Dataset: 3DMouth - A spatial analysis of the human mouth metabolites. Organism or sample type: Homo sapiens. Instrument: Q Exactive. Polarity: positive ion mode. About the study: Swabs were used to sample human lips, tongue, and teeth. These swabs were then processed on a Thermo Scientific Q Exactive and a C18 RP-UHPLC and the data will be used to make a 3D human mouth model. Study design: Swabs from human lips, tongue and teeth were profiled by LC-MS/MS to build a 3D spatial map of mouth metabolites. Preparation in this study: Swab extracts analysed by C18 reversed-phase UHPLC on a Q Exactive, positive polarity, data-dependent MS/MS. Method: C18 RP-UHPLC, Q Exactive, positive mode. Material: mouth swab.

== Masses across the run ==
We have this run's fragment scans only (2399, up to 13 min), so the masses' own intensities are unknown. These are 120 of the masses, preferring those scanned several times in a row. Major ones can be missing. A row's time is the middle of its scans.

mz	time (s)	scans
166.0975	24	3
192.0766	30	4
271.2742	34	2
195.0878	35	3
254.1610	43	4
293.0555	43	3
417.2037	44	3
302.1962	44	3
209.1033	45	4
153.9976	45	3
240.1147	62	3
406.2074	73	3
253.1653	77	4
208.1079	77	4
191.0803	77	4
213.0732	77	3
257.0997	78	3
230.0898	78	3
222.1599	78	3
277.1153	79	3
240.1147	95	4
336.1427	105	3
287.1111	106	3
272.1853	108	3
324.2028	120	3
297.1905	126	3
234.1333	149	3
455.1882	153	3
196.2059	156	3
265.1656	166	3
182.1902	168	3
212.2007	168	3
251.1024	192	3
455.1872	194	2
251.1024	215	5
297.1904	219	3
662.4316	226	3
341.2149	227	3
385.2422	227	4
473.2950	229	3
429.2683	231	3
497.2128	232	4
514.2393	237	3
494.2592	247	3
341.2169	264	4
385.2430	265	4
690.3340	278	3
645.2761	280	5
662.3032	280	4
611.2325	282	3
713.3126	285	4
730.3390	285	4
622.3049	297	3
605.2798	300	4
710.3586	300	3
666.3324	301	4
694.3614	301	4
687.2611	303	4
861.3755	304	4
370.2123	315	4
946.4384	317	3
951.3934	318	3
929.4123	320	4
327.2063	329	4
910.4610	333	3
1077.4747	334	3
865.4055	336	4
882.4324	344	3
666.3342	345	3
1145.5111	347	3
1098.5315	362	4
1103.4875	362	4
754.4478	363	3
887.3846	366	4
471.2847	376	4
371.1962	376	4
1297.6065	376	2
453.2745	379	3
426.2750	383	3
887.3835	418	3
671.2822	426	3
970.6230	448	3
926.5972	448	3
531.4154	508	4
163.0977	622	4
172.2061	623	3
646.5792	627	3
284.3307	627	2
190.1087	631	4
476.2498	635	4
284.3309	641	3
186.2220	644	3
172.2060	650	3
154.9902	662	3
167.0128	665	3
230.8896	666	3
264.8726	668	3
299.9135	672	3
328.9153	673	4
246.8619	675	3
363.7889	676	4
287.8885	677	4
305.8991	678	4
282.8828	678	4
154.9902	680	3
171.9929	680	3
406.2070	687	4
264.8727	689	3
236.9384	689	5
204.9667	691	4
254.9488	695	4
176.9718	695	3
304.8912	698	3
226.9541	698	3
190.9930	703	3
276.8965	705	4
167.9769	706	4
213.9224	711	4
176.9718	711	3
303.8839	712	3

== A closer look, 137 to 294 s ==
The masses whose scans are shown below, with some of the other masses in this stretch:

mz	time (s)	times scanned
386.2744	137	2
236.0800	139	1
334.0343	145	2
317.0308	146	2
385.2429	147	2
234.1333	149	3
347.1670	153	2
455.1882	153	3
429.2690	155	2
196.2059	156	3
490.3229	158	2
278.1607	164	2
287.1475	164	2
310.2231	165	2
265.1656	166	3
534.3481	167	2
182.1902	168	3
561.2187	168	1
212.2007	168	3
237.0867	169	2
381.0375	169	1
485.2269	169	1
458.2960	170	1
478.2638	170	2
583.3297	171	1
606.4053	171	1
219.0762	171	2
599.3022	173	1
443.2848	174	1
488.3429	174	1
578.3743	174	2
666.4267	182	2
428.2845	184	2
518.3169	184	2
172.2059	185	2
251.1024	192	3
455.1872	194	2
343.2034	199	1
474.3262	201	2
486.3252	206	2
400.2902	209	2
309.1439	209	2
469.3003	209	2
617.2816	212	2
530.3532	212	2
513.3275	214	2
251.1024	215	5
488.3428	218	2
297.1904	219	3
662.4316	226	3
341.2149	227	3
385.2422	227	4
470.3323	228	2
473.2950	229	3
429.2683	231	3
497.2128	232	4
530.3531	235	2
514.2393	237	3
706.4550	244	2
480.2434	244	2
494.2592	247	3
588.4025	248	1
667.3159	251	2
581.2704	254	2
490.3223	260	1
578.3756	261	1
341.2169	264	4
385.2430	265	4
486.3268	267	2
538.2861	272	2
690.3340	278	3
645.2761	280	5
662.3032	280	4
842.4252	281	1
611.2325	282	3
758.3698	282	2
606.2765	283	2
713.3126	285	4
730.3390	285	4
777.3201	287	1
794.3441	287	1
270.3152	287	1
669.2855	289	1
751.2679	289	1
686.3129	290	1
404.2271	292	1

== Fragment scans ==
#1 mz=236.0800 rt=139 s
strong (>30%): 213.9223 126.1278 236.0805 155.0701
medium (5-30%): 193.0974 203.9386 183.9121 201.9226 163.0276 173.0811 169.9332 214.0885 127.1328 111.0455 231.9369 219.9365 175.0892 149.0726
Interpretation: By mass alone: 111.0455 C6H7O2+.

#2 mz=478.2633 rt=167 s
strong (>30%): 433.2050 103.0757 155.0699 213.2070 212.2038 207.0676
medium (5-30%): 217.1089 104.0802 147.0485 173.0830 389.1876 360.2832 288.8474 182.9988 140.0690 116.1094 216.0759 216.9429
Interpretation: Best ion formula, uncertain: C20H41NNaO10+. Another ion of the same compound would help confirm this.
Peak assignments:
m/z 103.0757 C5H11O2+
m/z 140.0690 C5H11NNaO2+
m/z 217.1089 C10H17O5+
m/z 433.2050 C18H34NaO10+ (loss of C2H7N)

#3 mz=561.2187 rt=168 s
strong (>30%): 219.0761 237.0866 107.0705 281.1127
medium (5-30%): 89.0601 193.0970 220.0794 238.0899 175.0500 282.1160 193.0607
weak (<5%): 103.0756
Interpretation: By mass alone: 107.0705 C4H11O3+, 89.0601 C4H9O2+. Often a marker: 89.0601 (polyethylene glycol unit); isomers are possible.

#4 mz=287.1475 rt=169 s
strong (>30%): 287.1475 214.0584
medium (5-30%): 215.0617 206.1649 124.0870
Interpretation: Best ion formula, uncertain: C13H20N4NaO2+. Another ion of the same compound would help confirm this.
Peak assignments:
m/z 124.0870 C6H10N3+
m/z 206.1649 C12H20N3+ (loss of CNNaO2)
m/z 214.0584 C9H9N3NaO2+ (loss of C4H11N)
m/z 287.1475 precursor

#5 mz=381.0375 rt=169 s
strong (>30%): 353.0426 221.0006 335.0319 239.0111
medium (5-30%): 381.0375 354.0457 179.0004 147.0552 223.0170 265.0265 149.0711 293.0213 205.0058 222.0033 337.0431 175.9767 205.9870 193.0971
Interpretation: Reads as metal adduct ion.

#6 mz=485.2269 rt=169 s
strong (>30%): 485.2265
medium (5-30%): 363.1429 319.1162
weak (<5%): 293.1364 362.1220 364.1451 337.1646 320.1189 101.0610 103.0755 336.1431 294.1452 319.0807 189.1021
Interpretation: Likely formula C25H30N6O3 ([M+Na]+, ion C25H30N6NaO3+).
Peak assignments:
m/z 101.0610 C5H9O2+
m/z 103.0755 C5H11O2+
m/z 294.1452 C17H21NNaO2+
m/z 319.1162 C16H16N4NaO2+
m/z 485.2265 precursor

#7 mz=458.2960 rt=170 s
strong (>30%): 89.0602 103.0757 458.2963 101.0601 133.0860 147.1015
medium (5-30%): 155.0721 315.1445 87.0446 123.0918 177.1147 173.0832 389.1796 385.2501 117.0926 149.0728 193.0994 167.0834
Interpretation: Likely formula C20H40O10 ([M+NH4]+, ion C20H44NO10+).
Ranked candidates for C20H40O10 [M+NH4]+:
CCOC(=O)CCOCCOCCOCCOCCOCCOCCOCCOC: 0.05
COCCOCCOCCOCCOCCOCCOCCOCCOCC1CO1: 0.05
something else: 0.90
Peak assignments:
m/z 87.0446 C4H7O2+
m/z 89.0602 C4H9O2+
m/z 101.0601 C5H9O2+
m/z 103.0757 C5H11O2+
m/z 117.0926 C6H13O2+
m/z 147.1015 C7H15O3+
m/z 458.2963 precursor

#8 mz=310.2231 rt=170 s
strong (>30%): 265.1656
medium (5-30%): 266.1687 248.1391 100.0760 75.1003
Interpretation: Likely formula C14H28O6 ([M+NH4]+, ion C14H32NO6+). Class: Organooxygen compounds. This scan alone may not settle the call.
Ranked candidates for C14H28O6 [M+NH4]+:
C=CCOCCOCCOCCOCCOCCOC: 0.36
something else: 0.64
Peak assignments:
m/z 265.1656 C12H25O6+ (loss of C2H7N)

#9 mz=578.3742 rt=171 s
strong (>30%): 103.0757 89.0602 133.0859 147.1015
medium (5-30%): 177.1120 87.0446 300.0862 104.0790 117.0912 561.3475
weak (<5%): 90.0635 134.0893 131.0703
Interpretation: [M+NH4]+ of C25H52O13, probably COCCOCCOCCOCCOCCOCCOCCOCCOCCOCCOCCOCCO. Class: Organooxygen compounds.
Ranked candidates for C25H52O13 [M+NH4]+:
COCCOCCOCCOCCOCCOCCOCCOCCOCCOCCOCCOCCO: 0.70
something else: 0.30
Peak assignments:
m/z 87.0446 C4H7O2+
m/z 89.0602 C4H9O2+
m/z 103.0757 C5H11O2+ (piece *CCOCCOC)
m/z 117.0912 C6H13O2+
m/z 131.0703 C6H11O3+
m/z 147.1015 C7H15O3+ (piece *CCOCCOCCOC)
m/z 177.1120 C8H17O4+
m/z 561.3475 C25H53O13+ (loss of NH3)

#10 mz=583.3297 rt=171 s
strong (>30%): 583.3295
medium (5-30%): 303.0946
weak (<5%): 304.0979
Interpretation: Comes out with scan 9, and the two masses fit one molecule, C25H52O13, as [M+NH4]+ there and [M+Na]+ here. Tentatively COCCOCCOCCOCCOCCOCCOCCOCCOCCOCCOCCOCCO (C25H52O13, [M+Na]+). Class: Organooxygen compounds. Another ion of the same compound would help confirm this.
Peak assignments:
m/z 303.0946 C9H19O11+
m/z 583.3295 precursor

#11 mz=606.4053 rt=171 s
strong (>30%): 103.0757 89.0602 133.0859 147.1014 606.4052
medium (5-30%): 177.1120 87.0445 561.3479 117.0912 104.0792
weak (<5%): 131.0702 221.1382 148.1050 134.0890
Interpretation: Likely formula C27H56O13 ([M+NH4]+, ion C27H60NO13+). Class: Organooxygen compounds.
Ranked candidates for C27H56O13 [M+NH4]+:
CCOCCOCCOCCOCCOCCOCCOCCOCCOCCOCCOCCOCCOC: 0.40
CCCOCCOCCOCCOCCOCCOCCOCCOCCOCCOCCOCCOCCO: 0.06
something else: 0.54
Peak assignments:
m/z 87.0445 C4H7O2+
m/z 89.0602 C4H9O2+
m/z 103.0757 C5H11O2+
m/z 117.0912 C6H13O2+
m/z 131.0702 C6H11O3+
m/z 147.1014 C7H15O3+
m/z 177.1120 C8H17O4+
m/z 221.1382 C10H21O5+
m/z 561.3479 C25H53O13+ (loss of C2H7N)
m/z 606.4052 precursor

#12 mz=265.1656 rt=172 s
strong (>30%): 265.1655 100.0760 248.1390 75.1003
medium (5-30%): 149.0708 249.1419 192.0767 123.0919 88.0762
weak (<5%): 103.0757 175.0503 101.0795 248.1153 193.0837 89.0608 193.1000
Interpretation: Likely formula C13H20N4O2 ([M+H]+, ion C13H21N4O2+).
Peak assignments:
m/z 88.0762 C4H10NO+
m/z 100.0760 C5H10NO+
m/z 103.0757 C5H11O2+
m/z 123.0919 C7H11N2+
m/z 149.0708 C8H9N2O+
m/z 192.0767 C9H10N3O2+ (loss of C4H11N)
m/z 248.1390 C13H18N3O2+ (loss of NH3)
m/z 265.1655 precursor

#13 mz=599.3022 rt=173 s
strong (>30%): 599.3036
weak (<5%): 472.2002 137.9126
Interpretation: Appears at about the same time as scan 9, and together they fit one molecule, C25H52O13, as [M+NH4]+ there and [M+K]+ here. The ion is then C25H52KO13+.

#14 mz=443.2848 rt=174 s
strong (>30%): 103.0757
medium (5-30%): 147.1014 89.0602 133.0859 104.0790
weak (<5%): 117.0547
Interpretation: Tentatively COCCOCCOCCOCCOCCOCCOCCOCCOCCOC (C20H42O10, [M+H]+). Class: Organooxygen compounds.
Ranked candidates for C20H42O10 [M+H]+:
COCCOCCOCCOCCOCCOCCOCCOCCOCCOC: 0.57
something else: 0.43
Peak assignments:
m/z 89.0602 C4H9O2+
m/z 103.0757 C5H11O2+
m/z 117.0547 C5H9O3+
m/z 147.1014 C7H15O3+

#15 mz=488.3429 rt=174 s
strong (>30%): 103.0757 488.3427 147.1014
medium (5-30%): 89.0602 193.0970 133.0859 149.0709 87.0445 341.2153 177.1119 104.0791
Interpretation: Likely formula C22H46O10 ([M+NH4]+, ion C22H50NO10+). Class: Organooxygen compounds. This scan alone may not settle the call.
Ranked candidates for C22H46O10 [M+NH4]+:
CCCOCCOCCOCCOCCOCCOCCOCCOCCOCCOC: 0.44
COCCOCCOCCOCCOCCOCCOCCOCCOCCOC(C)C: 0.12
something else: 0.44
Peak assignments:
m/z 87.0445 C4H7O2+
m/z 89.0602 C4H9O2+
m/z 103.0757 C5H11O2+
m/z 147.1014 C7H15O3+
m/z 177.1119 C8H17O4+
m/z 341.2153 C15H33O8+
m/z 488.3427 precursor

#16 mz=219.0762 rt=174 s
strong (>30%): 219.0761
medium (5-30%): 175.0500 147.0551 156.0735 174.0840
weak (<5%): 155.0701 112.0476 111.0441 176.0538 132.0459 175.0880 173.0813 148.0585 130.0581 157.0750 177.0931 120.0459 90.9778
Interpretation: Best ion formula, uncertain: C11H11N2O3+.
Peak assignments:
m/z 111.0441 C6H7O2+
m/z 120.0459 C7H6NO+ (loss of C4H5NO2)
m/z 132.0459 C8H6NO+ (loss of C3H5NO2)
m/z 147.0551 C8H7N2O+ (loss of C3H4O2)
m/z 175.0500 C9H7N2O2+ (loss of C2H4O)
m/z 219.0761 precursor

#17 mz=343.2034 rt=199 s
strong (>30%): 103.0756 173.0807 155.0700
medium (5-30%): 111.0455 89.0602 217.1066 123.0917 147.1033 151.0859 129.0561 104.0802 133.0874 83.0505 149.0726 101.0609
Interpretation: By mass alone: 111.0455 C6H7O2+, 89.0602 C4H9O2+, 83.0505 C5H7O+. Often a marker: 89.0602 (polyethylene glycol unit); isomers are possible.

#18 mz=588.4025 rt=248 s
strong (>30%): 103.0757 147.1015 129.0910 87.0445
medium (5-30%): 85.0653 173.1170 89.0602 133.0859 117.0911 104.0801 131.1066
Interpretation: Likely formula C27H54O12 ([M+NH4]+, ion C27H58NO12+).
Peak assignments:
m/z 85.0653 C5H9O+
m/z 87.0445 C4H7O2+
m/z 89.0602 C4H9O2+
m/z 103.0757 C5H11O2+
m/z 117.0911 C6H13O2+
m/z 129.0910 C7H13O2+
m/z 131.1066 C7H15O2+
m/z 147.1015 C7H15O3+
m/z 173.1170 C9H17O3+

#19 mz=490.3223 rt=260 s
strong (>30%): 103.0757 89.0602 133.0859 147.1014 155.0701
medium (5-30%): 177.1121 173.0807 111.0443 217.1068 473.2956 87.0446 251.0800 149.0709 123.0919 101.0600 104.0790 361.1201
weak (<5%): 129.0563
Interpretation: [M+NH4]+ of C21H44O11, probably COCCOCCOCCOCCOCCOCCOCCOCCOCCOCCO. Class: Organooxygen compounds.
Ranked candidates for C21H44O11 [M+NH4]+:
COCCOCCOCCOCCOCCOCCOCCOCCOCCOCCO: 0.72
something else: 0.28
Peak assignments:
m/z 87.0446 C4H7O2+
m/z 89.0602 C4H9O2+
m/z 101.0600 C5H9O2+
m/z 103.0757 C5H11O2+ (piece *CCOCCOC)
m/z 111.0443 C6H7O2+
m/z 129.0563 C6H9O3+
m/z 147.1014 C7H15O3+ (piece *CCOCCOCCOC)
m/z 173.0807 C8H13O4+
m/z 177.1121 C8H17O4+
m/z 217.1068 C10H17O5+
m/z 473.2956 C21H45O11+ (loss of NH3)

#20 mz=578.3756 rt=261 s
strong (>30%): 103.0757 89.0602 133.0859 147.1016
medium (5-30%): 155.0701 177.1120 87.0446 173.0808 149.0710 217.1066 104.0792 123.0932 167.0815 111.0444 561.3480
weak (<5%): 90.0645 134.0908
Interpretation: Tentatively COCCOCCOCCOCCOCCOCCOCCOCCOCCOCCOCCOCCO (C25H52O13, [M+NH4]+). Class: Organooxygen compounds.
Ranked candidates for C25H52O13 [M+NH4]+:
COCCOCCOCCOCCOCCOCCOCCOCCOCCOCCOCCOCCO: 0.69
something else: 0.31
Peak assignments:
m/z 87.0446 C4H7O2+
m/z 89.0602 C4H9O2+
m/z 103.0757 C5H11O2+
m/z 111.0444 C6H7O2+
m/z 147.1016 C7H15O3+
m/z 173.0808 C8H13O4+
m/z 177.1120 C8H17O4+
m/z 217.1066 C10H17O5+
m/z 561.3480 C25H53O13+ (loss of NH3)

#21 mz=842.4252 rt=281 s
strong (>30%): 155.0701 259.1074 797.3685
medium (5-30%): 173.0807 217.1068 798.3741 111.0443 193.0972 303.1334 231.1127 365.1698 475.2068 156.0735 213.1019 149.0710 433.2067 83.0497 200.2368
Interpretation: Losses from the precursor: C2H7N to 797.3685.

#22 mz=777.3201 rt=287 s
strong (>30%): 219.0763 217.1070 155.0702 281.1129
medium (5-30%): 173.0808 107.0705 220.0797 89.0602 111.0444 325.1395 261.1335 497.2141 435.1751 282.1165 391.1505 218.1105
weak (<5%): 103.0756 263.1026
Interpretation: By mass alone: 107.0705 C4H11O3+, 89.0602 C4H9O2+.

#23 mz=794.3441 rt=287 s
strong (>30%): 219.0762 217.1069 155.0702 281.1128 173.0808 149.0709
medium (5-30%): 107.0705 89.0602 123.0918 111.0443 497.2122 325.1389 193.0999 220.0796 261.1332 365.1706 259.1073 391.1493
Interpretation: By mass alone: 107.0705 C4H11O3+, 89.0602 C4H9O2+. Often a marker: 89.0602 (polyethylene glycol unit); isomers are possible.

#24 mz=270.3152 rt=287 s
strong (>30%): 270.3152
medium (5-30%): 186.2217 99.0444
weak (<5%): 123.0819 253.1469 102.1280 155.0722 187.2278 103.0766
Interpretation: Ion formula C18H40N+; adduct and structure open. This scan alone may not settle the call.

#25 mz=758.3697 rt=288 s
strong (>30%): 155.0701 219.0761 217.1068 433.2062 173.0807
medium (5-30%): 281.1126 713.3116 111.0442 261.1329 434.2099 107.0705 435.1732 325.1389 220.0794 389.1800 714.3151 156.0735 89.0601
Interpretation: Losses from the precursor: C2H7N to 713.3116. By mass alone: 107.0705 C4H11O3+, 89.0601 C4H9O2+.

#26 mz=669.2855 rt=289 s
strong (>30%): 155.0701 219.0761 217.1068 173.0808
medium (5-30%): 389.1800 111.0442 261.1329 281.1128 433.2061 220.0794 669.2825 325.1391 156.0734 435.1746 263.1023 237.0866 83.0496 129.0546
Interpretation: No annotation.

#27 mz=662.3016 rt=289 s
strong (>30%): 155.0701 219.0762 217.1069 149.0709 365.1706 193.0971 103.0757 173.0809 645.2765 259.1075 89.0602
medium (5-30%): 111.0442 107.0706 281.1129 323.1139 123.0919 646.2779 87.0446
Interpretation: Best ion formula, uncertain: C31H44N5O11+.
Peak assignments:
m/z 87.0446 C4H7O2+
m/z 89.0602 C4H9O2+
m/z 103.0757 C5H11O2+
m/z 107.0706 C4H11O3+
m/z 111.0442 C6H7O2+
m/z 123.0919 C7H11N2+
m/z 149.0709 C8H9N2O+
m/z 193.0971 C10H13N2O2+
m/z 219.0762 C11H11N2O3+
m/z 259.1075 C14H15N2O3+
m/z 281.1129 C13H17N2O5+
m/z 645.2765 C31H41N4O11+ (loss of NH3)

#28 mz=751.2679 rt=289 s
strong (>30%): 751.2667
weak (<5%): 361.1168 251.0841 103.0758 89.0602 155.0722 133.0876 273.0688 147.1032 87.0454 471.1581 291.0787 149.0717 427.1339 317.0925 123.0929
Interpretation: By mass alone: 123.0929 C7H11N2+, 89.0602 C4H9O2+, 87.0454 C4H7O2+. Often a marker: 89.0602 (polyethylene glycol unit); isomers are possible.

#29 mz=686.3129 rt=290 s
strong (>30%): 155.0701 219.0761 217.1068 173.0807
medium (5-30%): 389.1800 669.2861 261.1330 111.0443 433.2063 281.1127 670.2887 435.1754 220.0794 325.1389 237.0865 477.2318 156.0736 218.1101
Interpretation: Losses from the precursor: NH3 to 669.2861.

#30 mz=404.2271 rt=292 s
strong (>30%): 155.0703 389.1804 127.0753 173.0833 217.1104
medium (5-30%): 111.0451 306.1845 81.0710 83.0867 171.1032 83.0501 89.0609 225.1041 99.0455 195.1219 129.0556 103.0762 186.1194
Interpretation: By mass alone: 99.0455 C5H7O2+, 89.0609 C4H9O2+, 83.0867 C6H11+, 81.0710 C6H9+.

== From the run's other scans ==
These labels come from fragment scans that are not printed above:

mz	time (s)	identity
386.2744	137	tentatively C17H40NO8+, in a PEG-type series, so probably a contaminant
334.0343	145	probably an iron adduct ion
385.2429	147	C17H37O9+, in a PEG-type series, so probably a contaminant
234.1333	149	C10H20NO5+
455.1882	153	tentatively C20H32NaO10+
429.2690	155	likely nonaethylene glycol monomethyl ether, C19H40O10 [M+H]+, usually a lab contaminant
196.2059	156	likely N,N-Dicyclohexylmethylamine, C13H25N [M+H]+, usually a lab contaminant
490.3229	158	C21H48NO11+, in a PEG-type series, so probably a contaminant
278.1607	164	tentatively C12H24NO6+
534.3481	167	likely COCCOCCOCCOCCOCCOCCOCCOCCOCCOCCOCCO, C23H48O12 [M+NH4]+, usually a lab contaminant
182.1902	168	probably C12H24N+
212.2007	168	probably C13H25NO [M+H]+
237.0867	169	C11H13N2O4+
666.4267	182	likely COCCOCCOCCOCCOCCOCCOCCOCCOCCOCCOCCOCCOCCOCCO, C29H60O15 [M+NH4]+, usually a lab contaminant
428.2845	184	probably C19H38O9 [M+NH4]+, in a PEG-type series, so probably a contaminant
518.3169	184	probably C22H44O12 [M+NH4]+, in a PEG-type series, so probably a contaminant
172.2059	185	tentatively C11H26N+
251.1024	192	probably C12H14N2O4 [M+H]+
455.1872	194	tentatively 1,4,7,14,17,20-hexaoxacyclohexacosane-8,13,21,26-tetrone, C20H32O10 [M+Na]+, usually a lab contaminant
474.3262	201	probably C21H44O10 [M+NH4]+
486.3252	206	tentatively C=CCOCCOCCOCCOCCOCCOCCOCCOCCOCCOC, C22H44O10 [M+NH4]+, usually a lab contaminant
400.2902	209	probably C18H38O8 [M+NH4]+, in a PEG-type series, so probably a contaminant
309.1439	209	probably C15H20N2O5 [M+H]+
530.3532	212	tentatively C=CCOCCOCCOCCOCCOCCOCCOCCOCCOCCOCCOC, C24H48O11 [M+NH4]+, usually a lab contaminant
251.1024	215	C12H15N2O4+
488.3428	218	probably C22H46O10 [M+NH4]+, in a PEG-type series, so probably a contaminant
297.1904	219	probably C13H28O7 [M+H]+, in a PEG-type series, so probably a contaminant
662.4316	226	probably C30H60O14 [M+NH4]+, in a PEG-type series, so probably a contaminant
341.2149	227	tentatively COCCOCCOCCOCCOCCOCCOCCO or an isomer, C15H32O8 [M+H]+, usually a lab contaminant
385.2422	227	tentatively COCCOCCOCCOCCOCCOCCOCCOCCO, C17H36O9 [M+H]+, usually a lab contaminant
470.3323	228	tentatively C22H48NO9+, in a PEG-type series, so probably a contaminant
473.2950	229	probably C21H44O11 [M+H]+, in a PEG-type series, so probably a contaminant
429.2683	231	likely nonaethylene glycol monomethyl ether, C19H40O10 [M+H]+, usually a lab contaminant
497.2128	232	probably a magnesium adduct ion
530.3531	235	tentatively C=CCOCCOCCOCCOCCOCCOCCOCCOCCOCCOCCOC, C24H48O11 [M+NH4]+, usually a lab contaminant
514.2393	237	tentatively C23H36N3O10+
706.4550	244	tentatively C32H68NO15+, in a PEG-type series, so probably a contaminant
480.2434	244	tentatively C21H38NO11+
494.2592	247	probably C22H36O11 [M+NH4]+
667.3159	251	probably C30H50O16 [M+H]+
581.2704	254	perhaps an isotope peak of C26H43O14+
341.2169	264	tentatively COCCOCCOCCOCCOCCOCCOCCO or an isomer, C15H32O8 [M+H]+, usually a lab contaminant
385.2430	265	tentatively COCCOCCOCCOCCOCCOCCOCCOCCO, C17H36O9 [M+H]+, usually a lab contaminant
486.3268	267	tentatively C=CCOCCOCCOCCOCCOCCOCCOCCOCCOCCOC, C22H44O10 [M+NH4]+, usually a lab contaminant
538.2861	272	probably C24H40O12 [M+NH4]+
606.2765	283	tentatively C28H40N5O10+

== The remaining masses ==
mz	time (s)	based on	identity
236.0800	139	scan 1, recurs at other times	unknown (perhaps background, or a peak's tail)
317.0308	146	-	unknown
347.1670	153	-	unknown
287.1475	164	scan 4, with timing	probably [M+Na]+ of the molecule that gives 265.1656 (C13H20N4O2)
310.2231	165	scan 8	probably C14H28O6 [M+NH4]+
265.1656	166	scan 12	probably C13H20N4O2 [M+H]+
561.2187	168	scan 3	unknown
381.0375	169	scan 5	probably a metal adduct ion
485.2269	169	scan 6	probably C25H30N6O3 [M+Na]+
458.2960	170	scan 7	probably C20H40O10 [M+NH4]+, in a PEG-type series, so probably a contaminant
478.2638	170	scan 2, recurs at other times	tentatively C20H41NNaO10+ (perhaps background, or a peak's tail)
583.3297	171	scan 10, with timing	probably [M+Na]+ of the molecule that gives 578.3743 (likely COCCOCCOCCOCCOCCOCCOCCOCCOCCOCCOCCOCCO), usually a lab contaminant
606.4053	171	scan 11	probably C27H56O13 [M+NH4]+, in a PEG-type series, so probably a contaminant
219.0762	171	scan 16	tentatively C11H11N2O3+
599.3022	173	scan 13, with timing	probably [M+K]+ of the molecule that gives 578.3743 (likely COCCOCCOCCOCCOCCOCCOCCOCCOCCOCCOCCOCCO), usually a lab contaminant
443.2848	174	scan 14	tentatively COCCOCCOCCOCCOCCOCCOCCOCCOCCOC, C20H42O10 [M+H]+, usually a lab contaminant
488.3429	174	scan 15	probably C22H46O10 [M+NH4]+, in a PEG-type series, so probably a contaminant
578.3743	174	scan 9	likely COCCOCCOCCOCCOCCOCCOCCOCCOCCOCCOCCOCCO, C25H52O13 [M+NH4]+, usually a lab contaminant
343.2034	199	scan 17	unknown
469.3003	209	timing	probably [M+H]+ of the molecule that gives 486.3252 (tentatively C=CCOCCOCCOCCOCCOCCOCCOCCOCCOCCOC), usually a lab contaminant
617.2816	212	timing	probably [2M+H]+ of the molecule that gives 309.1439 (C15H20N2O5)
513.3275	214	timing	probably [M+H]+ of the molecule that gives 530.3532 (tentatively C=CCOCCOCCOCCOCCOCCOCCOCCOCCOCCOCCOC), usually a lab contaminant
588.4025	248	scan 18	probably C27H54O12 [M+NH4]+
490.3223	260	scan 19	likely COCCOCCOCCOCCOCCOCCOCCOCCOCCOCCO, C21H44O11 [M+NH4]+, usually a lab contaminant
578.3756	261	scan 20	tentatively COCCOCCOCCOCCOCCOCCOCCOCCOCCOCCOCCOCCO, C25H52O13 [M+NH4]+, usually a lab contaminant
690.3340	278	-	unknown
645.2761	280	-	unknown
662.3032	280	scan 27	tentatively C31H44N5O11+
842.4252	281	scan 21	unknown
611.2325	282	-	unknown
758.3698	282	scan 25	unknown
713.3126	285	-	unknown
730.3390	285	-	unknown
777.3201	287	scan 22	unknown
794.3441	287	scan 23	unknown
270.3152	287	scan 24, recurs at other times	probably C18H40N+ (perhaps background, or a peak's tail)
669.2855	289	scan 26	unknown
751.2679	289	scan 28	unknown
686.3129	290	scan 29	unknown
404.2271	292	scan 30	unknown

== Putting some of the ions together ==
- At 166 s, 2 masses probably come from one molecule, C13H20N4O2: 265.1656 [M+H]+ and 287.1475 [M+Na]+.
- At 174 s, 3 masses probably come from one molecule, likely COCCOCCOCCOCCOCCOCCOCCOCCOCCOCCOCCOCCO (C25H52O13), usually a lab contaminant: 578.3743 [M+NH4]+, 583.3297 [M+Na]+ and 599.3022 [M+K]+.
- At 206 s, 2 masses probably come from one molecule, tentatively C=CCOCCOCCOCCOCCOCCOCCOCCOCCOCCOC (C22H44O10), usually a lab contaminant: 486.3252 [M+NH4]+ and 469.3003 [M+H]+.
- At 209 s, 2 masses probably come from one molecule, C15H20N2O5: 309.1439 [M+H]+ and 617.2816 [2M+H]+.
- At 212 s, 2 masses probably come from one molecule, tentatively C=CCOCCOCCOCCOCCOCCOCCOCCOCCOCCOCCOC (C24H48O11), usually a lab contaminant: 530.3532 [M+NH4]+ and 513.3275 [M+H]+.